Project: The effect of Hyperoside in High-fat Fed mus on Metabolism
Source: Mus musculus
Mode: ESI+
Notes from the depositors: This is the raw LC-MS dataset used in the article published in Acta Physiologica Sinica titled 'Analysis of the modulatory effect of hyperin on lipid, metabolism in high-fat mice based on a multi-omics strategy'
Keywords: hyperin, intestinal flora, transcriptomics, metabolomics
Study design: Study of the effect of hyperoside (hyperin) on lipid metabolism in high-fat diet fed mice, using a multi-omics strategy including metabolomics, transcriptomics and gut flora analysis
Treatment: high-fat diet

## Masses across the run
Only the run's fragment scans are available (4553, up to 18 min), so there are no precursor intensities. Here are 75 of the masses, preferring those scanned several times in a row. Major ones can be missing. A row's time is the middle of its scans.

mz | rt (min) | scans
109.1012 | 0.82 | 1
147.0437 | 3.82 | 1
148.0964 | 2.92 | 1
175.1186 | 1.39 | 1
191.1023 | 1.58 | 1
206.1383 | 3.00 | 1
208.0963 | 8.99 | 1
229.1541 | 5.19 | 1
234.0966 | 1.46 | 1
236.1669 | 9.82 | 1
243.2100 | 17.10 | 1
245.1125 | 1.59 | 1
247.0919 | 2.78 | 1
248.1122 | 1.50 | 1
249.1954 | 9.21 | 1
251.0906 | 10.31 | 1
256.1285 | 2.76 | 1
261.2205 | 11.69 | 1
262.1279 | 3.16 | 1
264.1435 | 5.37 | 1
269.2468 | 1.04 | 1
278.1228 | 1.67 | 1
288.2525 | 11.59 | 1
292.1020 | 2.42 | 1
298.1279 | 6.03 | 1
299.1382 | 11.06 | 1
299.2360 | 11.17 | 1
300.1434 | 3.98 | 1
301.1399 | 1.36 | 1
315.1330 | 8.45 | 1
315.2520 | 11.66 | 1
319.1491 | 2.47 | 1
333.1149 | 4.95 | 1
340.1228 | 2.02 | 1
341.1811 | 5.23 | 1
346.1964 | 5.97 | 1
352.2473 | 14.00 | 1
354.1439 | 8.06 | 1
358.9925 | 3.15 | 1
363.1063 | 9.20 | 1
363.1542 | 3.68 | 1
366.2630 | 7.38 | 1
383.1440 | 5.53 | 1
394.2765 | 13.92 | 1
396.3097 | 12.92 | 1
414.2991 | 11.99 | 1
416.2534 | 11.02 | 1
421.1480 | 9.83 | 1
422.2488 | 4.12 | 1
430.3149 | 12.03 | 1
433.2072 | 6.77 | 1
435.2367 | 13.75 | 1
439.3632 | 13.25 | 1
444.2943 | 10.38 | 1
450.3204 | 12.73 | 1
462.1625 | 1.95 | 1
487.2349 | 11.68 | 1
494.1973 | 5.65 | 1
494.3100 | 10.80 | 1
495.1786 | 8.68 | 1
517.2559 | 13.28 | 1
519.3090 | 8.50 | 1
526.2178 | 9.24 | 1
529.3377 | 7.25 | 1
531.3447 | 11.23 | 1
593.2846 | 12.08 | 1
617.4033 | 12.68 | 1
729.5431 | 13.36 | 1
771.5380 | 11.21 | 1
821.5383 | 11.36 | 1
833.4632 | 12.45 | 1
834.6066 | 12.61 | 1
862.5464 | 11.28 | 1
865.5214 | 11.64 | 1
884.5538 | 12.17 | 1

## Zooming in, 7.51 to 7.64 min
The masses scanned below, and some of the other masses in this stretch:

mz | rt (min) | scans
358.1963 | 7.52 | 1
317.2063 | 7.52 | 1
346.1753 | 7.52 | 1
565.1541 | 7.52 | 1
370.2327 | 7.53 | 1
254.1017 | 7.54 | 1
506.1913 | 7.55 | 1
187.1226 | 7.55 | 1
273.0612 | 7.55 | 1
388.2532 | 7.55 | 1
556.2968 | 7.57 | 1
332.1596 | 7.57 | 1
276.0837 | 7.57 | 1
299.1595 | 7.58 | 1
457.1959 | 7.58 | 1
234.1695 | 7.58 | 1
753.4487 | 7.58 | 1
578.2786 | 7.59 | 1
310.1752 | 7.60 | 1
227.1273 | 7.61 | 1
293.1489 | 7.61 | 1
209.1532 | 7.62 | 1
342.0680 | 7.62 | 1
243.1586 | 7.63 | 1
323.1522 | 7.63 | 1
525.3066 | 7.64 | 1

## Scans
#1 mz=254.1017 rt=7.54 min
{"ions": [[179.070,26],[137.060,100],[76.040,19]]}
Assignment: C12H16NO5+; most likely C12H15NO5 as [M+H]+. No structure assigned.
Possible structures for C12H15NO5 [M+H]+ (probability):
  2-[3-(4-hydroxy-3-methoxyphenyl)propanoylamino]acetic acid, COc1cc(CCC(=O)NCC(=O)O)ccc1O (in silico), p=15%
  something else, p=85%
Peak assignments:
  179.070: C10H11O3+ loss of C2H5NO2
  137.060: C8H9O2+ loss of C4H7NO3
  76.040: C2H6NO2+ loss of C10H10O3

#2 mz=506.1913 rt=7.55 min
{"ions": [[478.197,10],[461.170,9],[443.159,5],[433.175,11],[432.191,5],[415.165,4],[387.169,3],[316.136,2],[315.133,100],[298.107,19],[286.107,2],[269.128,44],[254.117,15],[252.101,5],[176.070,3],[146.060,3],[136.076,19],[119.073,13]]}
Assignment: C27H28N3O7+; most likely C27H27N3O7 as [M+H]+. No structure assigned. Likely class: Carboxylic acids and derivatives.
Possible structures for C27H27N3O7 [M+H]+ (probability):
  NC1Cc2ccc(O)c(c2)Oc2ccc(cc2)CC(C(=O)O)NC(=O)C(Cc2ccc(O)cc2)NC1=O (in silico), p=14%
  NC1Cc2ccc(cc2)Oc2cc(ccc2O)CC(C(=O)O)N=C(O)C(Cc2ccc(O)cc2)N=C1O (in silico), p=3%
  something else, p=83%
Peak assignments:
  478.197: C26H28N3O6+ loss of CO
  461.170: C26H25N2O6+ loss of CH3NO
  443.159: C26H23N2O5+ loss of CH5NO2
  433.175: C25H25N2O5+ loss of C2H3NO2
  432.191: C25H26N3O4+ loss of C2H2O3
  415.165: C25H23N2O4+ loss of C2H5NO3
  315.133: C17H19N2O4+ loss of C10H9NO3
  298.107: C17H16NO4+
  269.128: C16H17N2O2+
  254.117: C16H16NO2+
  252.101: C16H14NO2+
  136.076: C8H10NO+
  119.073: C8H9N+•

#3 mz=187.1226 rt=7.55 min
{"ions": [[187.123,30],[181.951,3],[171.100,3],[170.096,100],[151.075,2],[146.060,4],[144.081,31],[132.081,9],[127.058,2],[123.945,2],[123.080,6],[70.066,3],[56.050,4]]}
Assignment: C12H15N2+; most likely C12H14N2 as [M+H]+. No structure assigned.
Peak assignments:
  187.123: precursor
  170.096: C12H12N+ loss of NH3
  144.081: C10H10N+ loss of C2H5N
  132.081: C9H10N+ loss of C3H5N
  56.050: C3H6N+ loss of C9H9N

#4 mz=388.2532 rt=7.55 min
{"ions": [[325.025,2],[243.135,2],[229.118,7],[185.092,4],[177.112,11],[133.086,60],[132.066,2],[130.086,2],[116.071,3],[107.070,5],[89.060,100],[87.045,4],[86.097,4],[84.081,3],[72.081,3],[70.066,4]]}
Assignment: Likely Octaethylene glycol, OCCOCCOCCOCCOCCOCCOCCOCCO (C16H34O9, [M+NH4]+). Likely class: Organooxygen compounds.
Possible structures for C16H34O9 [M+NH4]+ (probability):
  Octaethylene glycol, OCCOCCOCCOCCOCCOCCOCCOCCO, p=88%
  something else, p=12%
Peak assignments:
  177.112: C8H17O4+ (piece *CCOCCOCCOCCO)
  133.086: C6H13O3+ (piece *CCOCCOCCO)
  107.070: C4H11O3+ (piece *OCCOCCO)
  89.060: C4H9O2+ (piece *CCOCCO)
  87.045: C4H7O2+

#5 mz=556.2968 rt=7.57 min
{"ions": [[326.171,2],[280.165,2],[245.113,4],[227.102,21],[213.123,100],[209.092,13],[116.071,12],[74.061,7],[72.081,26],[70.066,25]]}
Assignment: The ion is C25H42N5O9+. Likely class: Polypeptides.
Peak assignments:
  245.113: C10H17N2O5+
  227.102: C10H15N2O4+
  213.123: C10H17N2O3+
  209.092: C10H13N2O3+
  116.071: C5H10NO2+
  74.061: C3H8NO+
  72.081: C4H10N+
  70.066: C4H8N+

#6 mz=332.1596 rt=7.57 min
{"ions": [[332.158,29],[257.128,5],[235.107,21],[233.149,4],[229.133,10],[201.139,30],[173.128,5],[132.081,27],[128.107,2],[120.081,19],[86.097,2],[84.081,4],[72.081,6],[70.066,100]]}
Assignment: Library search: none. No formula scored well. Low-mass fragments fit 132.081 C9H10N+, 120.081 C8H10N+. Commonly read as 120.081 (phenylalanine immonium), though other structures fit.

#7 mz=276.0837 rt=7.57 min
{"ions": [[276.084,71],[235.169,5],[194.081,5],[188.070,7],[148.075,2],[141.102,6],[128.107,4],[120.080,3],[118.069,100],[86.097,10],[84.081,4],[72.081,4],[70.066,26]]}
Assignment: Elutes with scan 1, and the two masses fit one molecule, C12H15NO5, as [M+H]+ there and [M+Na]+ here. That would make the ion C12H15NNaO5+.

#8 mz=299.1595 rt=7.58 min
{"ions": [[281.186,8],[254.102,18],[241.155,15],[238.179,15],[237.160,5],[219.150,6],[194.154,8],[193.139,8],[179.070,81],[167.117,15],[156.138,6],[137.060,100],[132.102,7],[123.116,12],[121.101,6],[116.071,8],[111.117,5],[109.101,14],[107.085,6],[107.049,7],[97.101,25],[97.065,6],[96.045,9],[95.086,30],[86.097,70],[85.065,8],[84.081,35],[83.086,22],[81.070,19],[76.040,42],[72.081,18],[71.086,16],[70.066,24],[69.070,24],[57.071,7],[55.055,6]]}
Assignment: Tentative composition C14H23N2O5+. The call may need more than this one scan.
Peak assignments:
  254.102: C12H16NO5+ loss of C2H7N
  241.155: C12H21N2O3+ loss of C2H2O2
  237.160: C13H21N2O2+ loss of CH2O3
  219.150: C13H19N2O+ loss of CH4O4
  194.154: C12H20NO+ loss of C2H3NO4
  179.070: C10H11O3+ loss of C4H12N2O2
  167.117: C9H15N2O+ loss of C5H8O4
  156.138: C9H18NO+ loss of C5H5NO4
  137.060: C8H9O2+ loss of C6H14N2O3
  132.102: C6H14NO2+ loss of C8H9NO3
  123.116: C9H15+ loss of C5H8N2O5
  121.101: C9H13+ loss of C5H10N2O5
  116.071: C5H10NO2+ loss of C9H13NO3
  111.117: C8H15+ loss of C6H8N2O5
  109.101: C8H13+ loss of C6H10N2O5
  107.085: C8H11+ loss of C6H12N2O5
  107.049: C7H7O+ loss of C7H16N2O4
  97.101: C7H13+
  97.065: C6H9O+
  96.045: C5H6NO+
  95.086: C7H11+
  86.097: C5H12N+
  85.065: C5H9O+
  84.081: C5H10N+
  83.086: C6H11+
  81.070: C6H9+
  76.040: C2H6NO2+
  72.081: C4H10N+
  71.086: C5H11+
  70.066: C4H8N+
  69.070: C5H9+
  57.071: C4H9+
  55.055: C4H7+

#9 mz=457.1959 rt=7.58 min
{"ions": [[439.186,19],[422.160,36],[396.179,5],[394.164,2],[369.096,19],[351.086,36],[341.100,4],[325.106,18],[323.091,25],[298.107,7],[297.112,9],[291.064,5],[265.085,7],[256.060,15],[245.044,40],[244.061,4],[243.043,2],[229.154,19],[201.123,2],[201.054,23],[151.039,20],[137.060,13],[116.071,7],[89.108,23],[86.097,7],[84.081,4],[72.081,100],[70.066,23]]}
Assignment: C24H29N2O7+; most likely C24H28N2O7 as [M+H]+. No structure assigned.
Peak assignments:
  439.186: C24H27N2O6+ loss of H2O
  422.160: C24H24NO6+ loss of H2O + NH3
  369.096: C20H17O7+ loss of C4H12N2
  325.106: C19H17O5+ loss of C5H12N2O2
  323.091: C19H15O5+ loss of C5H14N2O2
  298.107: C17H16NO4+ loss of C7H13NO3
  297.112: C18H17O4+ loss of C6H12N2O3
  265.085: C17H13O3+ loss of C7H16N2O4
  256.060: C14H10NO4+
  245.044: C13H9O5+
  229.154: C11H21N2O3+
  201.054: C12H9O3+
  151.039: C8H7O3+
  137.060: C8H9O2+
  116.071: C5H10NO2+
  89.108: C4H13N2+
  86.097: C5H12N+
  84.081: C5H10N+
  72.081: C4H10N+
  70.066: C4H8N+

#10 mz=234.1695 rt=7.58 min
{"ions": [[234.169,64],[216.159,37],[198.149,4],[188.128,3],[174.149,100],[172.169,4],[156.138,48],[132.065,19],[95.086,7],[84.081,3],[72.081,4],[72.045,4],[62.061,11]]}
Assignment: C11H24NO4+; most likely C11H23NO4 as [M+H]+. No structure assigned.
Possible structures for C11H23NO4 [M+H]+ (probability):
  CCCCCC(O)C(CC(=O)O)NCCO (in silico), p=10%
  something else, p=90%
Peak assignments:
  234.169: precursor
  216.159: C11H22NO3+ loss of H2O
  174.149: C9H20NO2+ loss of C2H4O2
  172.169: C10H22NO+ loss of CH2O3
  156.138: C9H18NO+ loss of C2H6O3
  132.065: C5H10NO3+ loss of C6H14O
  95.086: C7H11+
  62.061: C2H8NO+ loss of C9H16O3

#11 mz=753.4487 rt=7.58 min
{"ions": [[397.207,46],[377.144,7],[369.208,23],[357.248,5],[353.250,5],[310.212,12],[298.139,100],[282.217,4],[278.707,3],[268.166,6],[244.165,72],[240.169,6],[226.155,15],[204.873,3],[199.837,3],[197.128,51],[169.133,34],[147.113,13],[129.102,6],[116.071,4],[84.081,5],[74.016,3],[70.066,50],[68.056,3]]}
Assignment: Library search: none. No formula scored well. Low-mass fragments fit 169.133 C9H17N2O+, 147.113 C6H15N2O2+, 129.102 C6H13N2O+, 70.066 C4H8N+. Commonly read as 70.066 (proline immonium), though other structures fit.

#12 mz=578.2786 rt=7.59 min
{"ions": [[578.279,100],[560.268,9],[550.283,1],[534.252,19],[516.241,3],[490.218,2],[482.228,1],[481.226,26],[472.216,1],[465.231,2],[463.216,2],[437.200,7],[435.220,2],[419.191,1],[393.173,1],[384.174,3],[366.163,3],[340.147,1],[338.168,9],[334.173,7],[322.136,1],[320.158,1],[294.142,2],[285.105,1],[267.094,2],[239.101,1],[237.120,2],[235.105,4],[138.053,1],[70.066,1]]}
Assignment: C25H41N5NaO9+; most likely C25H41N5O9 as [M+Na]+. No structure assigned.
Peak assignments:
  578.279: precursor
  560.268: C25H39N5NaO8+ loss of H2O
  534.252: C23H37N5NaO8+ loss of C2H4O
  516.241: C23H35N5NaO7+ loss of C2H6O2
  490.218: C24H32N3O8+
  481.226: C20H34N4NaO8+ loss of C5H7NO
  472.216: C21H31N5NaO6+ loss of C4H10O3
  465.231: C20H34N4NaO7+ loss of C5H7NO2
  463.216: C20H32N4NaO7+ loss of C5H9NO2
  437.200: C18H30N4NaO7+ loss of C7H11NO2
  435.220: C19H32N4NaO6+ loss of C6H9NO3
  384.174: C15H27N3NaO7+ loss of C10H14N2O2
  366.163: C15H25N3NaO6+
  294.142: C12H21N3NaO4+
  285.105: C10H18N2NaO6+
  267.094: C7H15N4O7+
  237.120: C10H18N2NaO3+
  235.105: C10H16N2NaO3+
  138.053: C5H9NNaO2+

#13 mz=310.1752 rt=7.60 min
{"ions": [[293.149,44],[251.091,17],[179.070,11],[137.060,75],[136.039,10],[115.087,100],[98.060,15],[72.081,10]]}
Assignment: C15H24N3O4+; most likely C15H23N3O4 as [M+H]+. No structure assigned.
Possible structures for C15H23N3O4 [M+H]+ (probability):
  COc1cc(CCC(=O)NCCCCNC(N)=O)ccc1O (in silico), p=12%
  something else, p=88%
Peak assignments:
  293.149: C15H21N2O4+ loss of NH3
  179.070: C10H11O3+ loss of C5H13N3O
  137.060: C8H9O2+ loss of C7H15N3O2
  136.039: C7H6NO2+ loss of C8H18N2O2
  115.087: C5H11N2O+ loss of C10H13NO3
  98.060: C5H8NO+
  72.081: C4H10N+

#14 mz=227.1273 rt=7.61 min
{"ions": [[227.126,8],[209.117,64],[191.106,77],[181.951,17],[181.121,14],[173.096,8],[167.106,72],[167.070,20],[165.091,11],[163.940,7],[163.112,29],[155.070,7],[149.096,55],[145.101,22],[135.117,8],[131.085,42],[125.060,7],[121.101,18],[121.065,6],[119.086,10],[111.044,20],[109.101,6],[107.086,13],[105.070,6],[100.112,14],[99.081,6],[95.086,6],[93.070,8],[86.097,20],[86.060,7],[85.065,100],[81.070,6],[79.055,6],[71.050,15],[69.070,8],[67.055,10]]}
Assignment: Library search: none. No formula scored well. Losses from the precursor: H2O to 209.117, 2 H2O to 191.106, C2H4O2 to 167.106, CH2O2 + H2O to 163.112. Low-mass fragments fit 165.091 C10H13O2+, 163.112 C11H15O+, 155.070 C8H11O3+, 149.096 C10H13O+, 135.117 C10H15+, 125.060 C7H9O2+, 121.101 C9H13+, 121.065 C8H9O+, 119.086 C9H11+, 111.044 C6H7O2+, 109.101 C8H13+, 107.086 C8H11+, 105.070 C8H9+, 99.081 C6H11O+, 95.086 C7H11+, 93.070 C7H9+, 86.097 C5H12N+, 85.065 C5H9O+, 81.070 C6H9+. Commonly read as 86.097 (leucine or isoleucine immonium), though other structures fit.

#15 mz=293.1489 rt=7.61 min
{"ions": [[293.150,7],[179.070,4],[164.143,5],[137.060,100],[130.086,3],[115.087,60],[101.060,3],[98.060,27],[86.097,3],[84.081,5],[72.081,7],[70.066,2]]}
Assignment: Appears at about the same time as scan 13, and together they fit one molecule, C15H23N3O4, as [M+H]+ there and [M+H-NH3]+ here. That would make the ion C15H21N2O4+.
Peak assignments:
  293.150: precursor
  164.143: C11H18N+ loss of C4H3NO4
  137.060: C8H9O2+ loss of C7H12N2O2
  115.087: C5H11N2O+ loss of C10H10O3
  98.060: C5H8NO+ loss of C10H13NO3
  84.081: C5H10N+
  72.081: C4H10N+

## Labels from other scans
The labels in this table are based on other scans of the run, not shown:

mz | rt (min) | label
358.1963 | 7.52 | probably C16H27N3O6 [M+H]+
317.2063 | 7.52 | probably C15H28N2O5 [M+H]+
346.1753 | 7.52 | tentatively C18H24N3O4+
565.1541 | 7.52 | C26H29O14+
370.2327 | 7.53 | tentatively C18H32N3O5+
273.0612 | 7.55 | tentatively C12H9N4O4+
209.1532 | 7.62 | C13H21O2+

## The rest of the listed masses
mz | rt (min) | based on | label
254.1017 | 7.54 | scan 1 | probably C12H15NO5 [M+H]+
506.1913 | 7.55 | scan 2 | probably C27H27N3O7 [M+H]+
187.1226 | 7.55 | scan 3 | probably C12H14N2 [M+H]+
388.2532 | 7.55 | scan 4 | likely Octaethylene glycol, C16H34O9 [M+NH4]+, usually a lab contaminant
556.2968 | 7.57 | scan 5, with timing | probably [M+H]+ of the molecule that gives 578.2786 (C25H41N5O9)
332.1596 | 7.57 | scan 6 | unlabelled
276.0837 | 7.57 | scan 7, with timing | probably [M+Na]+ of the molecule that gives 254.1017 (C12H15NO5)
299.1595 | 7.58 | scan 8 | tentatively C14H23N2O5+
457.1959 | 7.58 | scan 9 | probably C24H28N2O7 [M+H]+
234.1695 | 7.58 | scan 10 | probably C11H23NO4 [M+H]+
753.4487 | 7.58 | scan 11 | unlabelled
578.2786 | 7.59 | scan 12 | probably C25H41N5O9 [M+Na]+
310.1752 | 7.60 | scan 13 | probably C15H23N3O4 [M+H]+
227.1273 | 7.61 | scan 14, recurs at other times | unlabelled (perhaps background, or a peak's tail)
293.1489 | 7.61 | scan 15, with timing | probably [M+H-NH3]+ of the molecule that gives 310.1752 (C15H23N3O4)
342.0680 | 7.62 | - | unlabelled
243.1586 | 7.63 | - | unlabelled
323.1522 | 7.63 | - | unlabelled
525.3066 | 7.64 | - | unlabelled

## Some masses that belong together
- At 7.54 min, 2 masses probably come from one molecule, C12H15NO5: 254.1017 [M+H]+ and 276.0837 [M+Na]+.
- At 7.59 min, 2 masses probably come from one molecule, C25H41N5O9: 578.2786 [M+Na]+ and 556.2968 [M+H]+.
- At 7.60 min, 2 masses probably come from one molecule, C15H23N3O4: 310.1752 [M+H]+ and 293.1489 [M+H-NH3]+.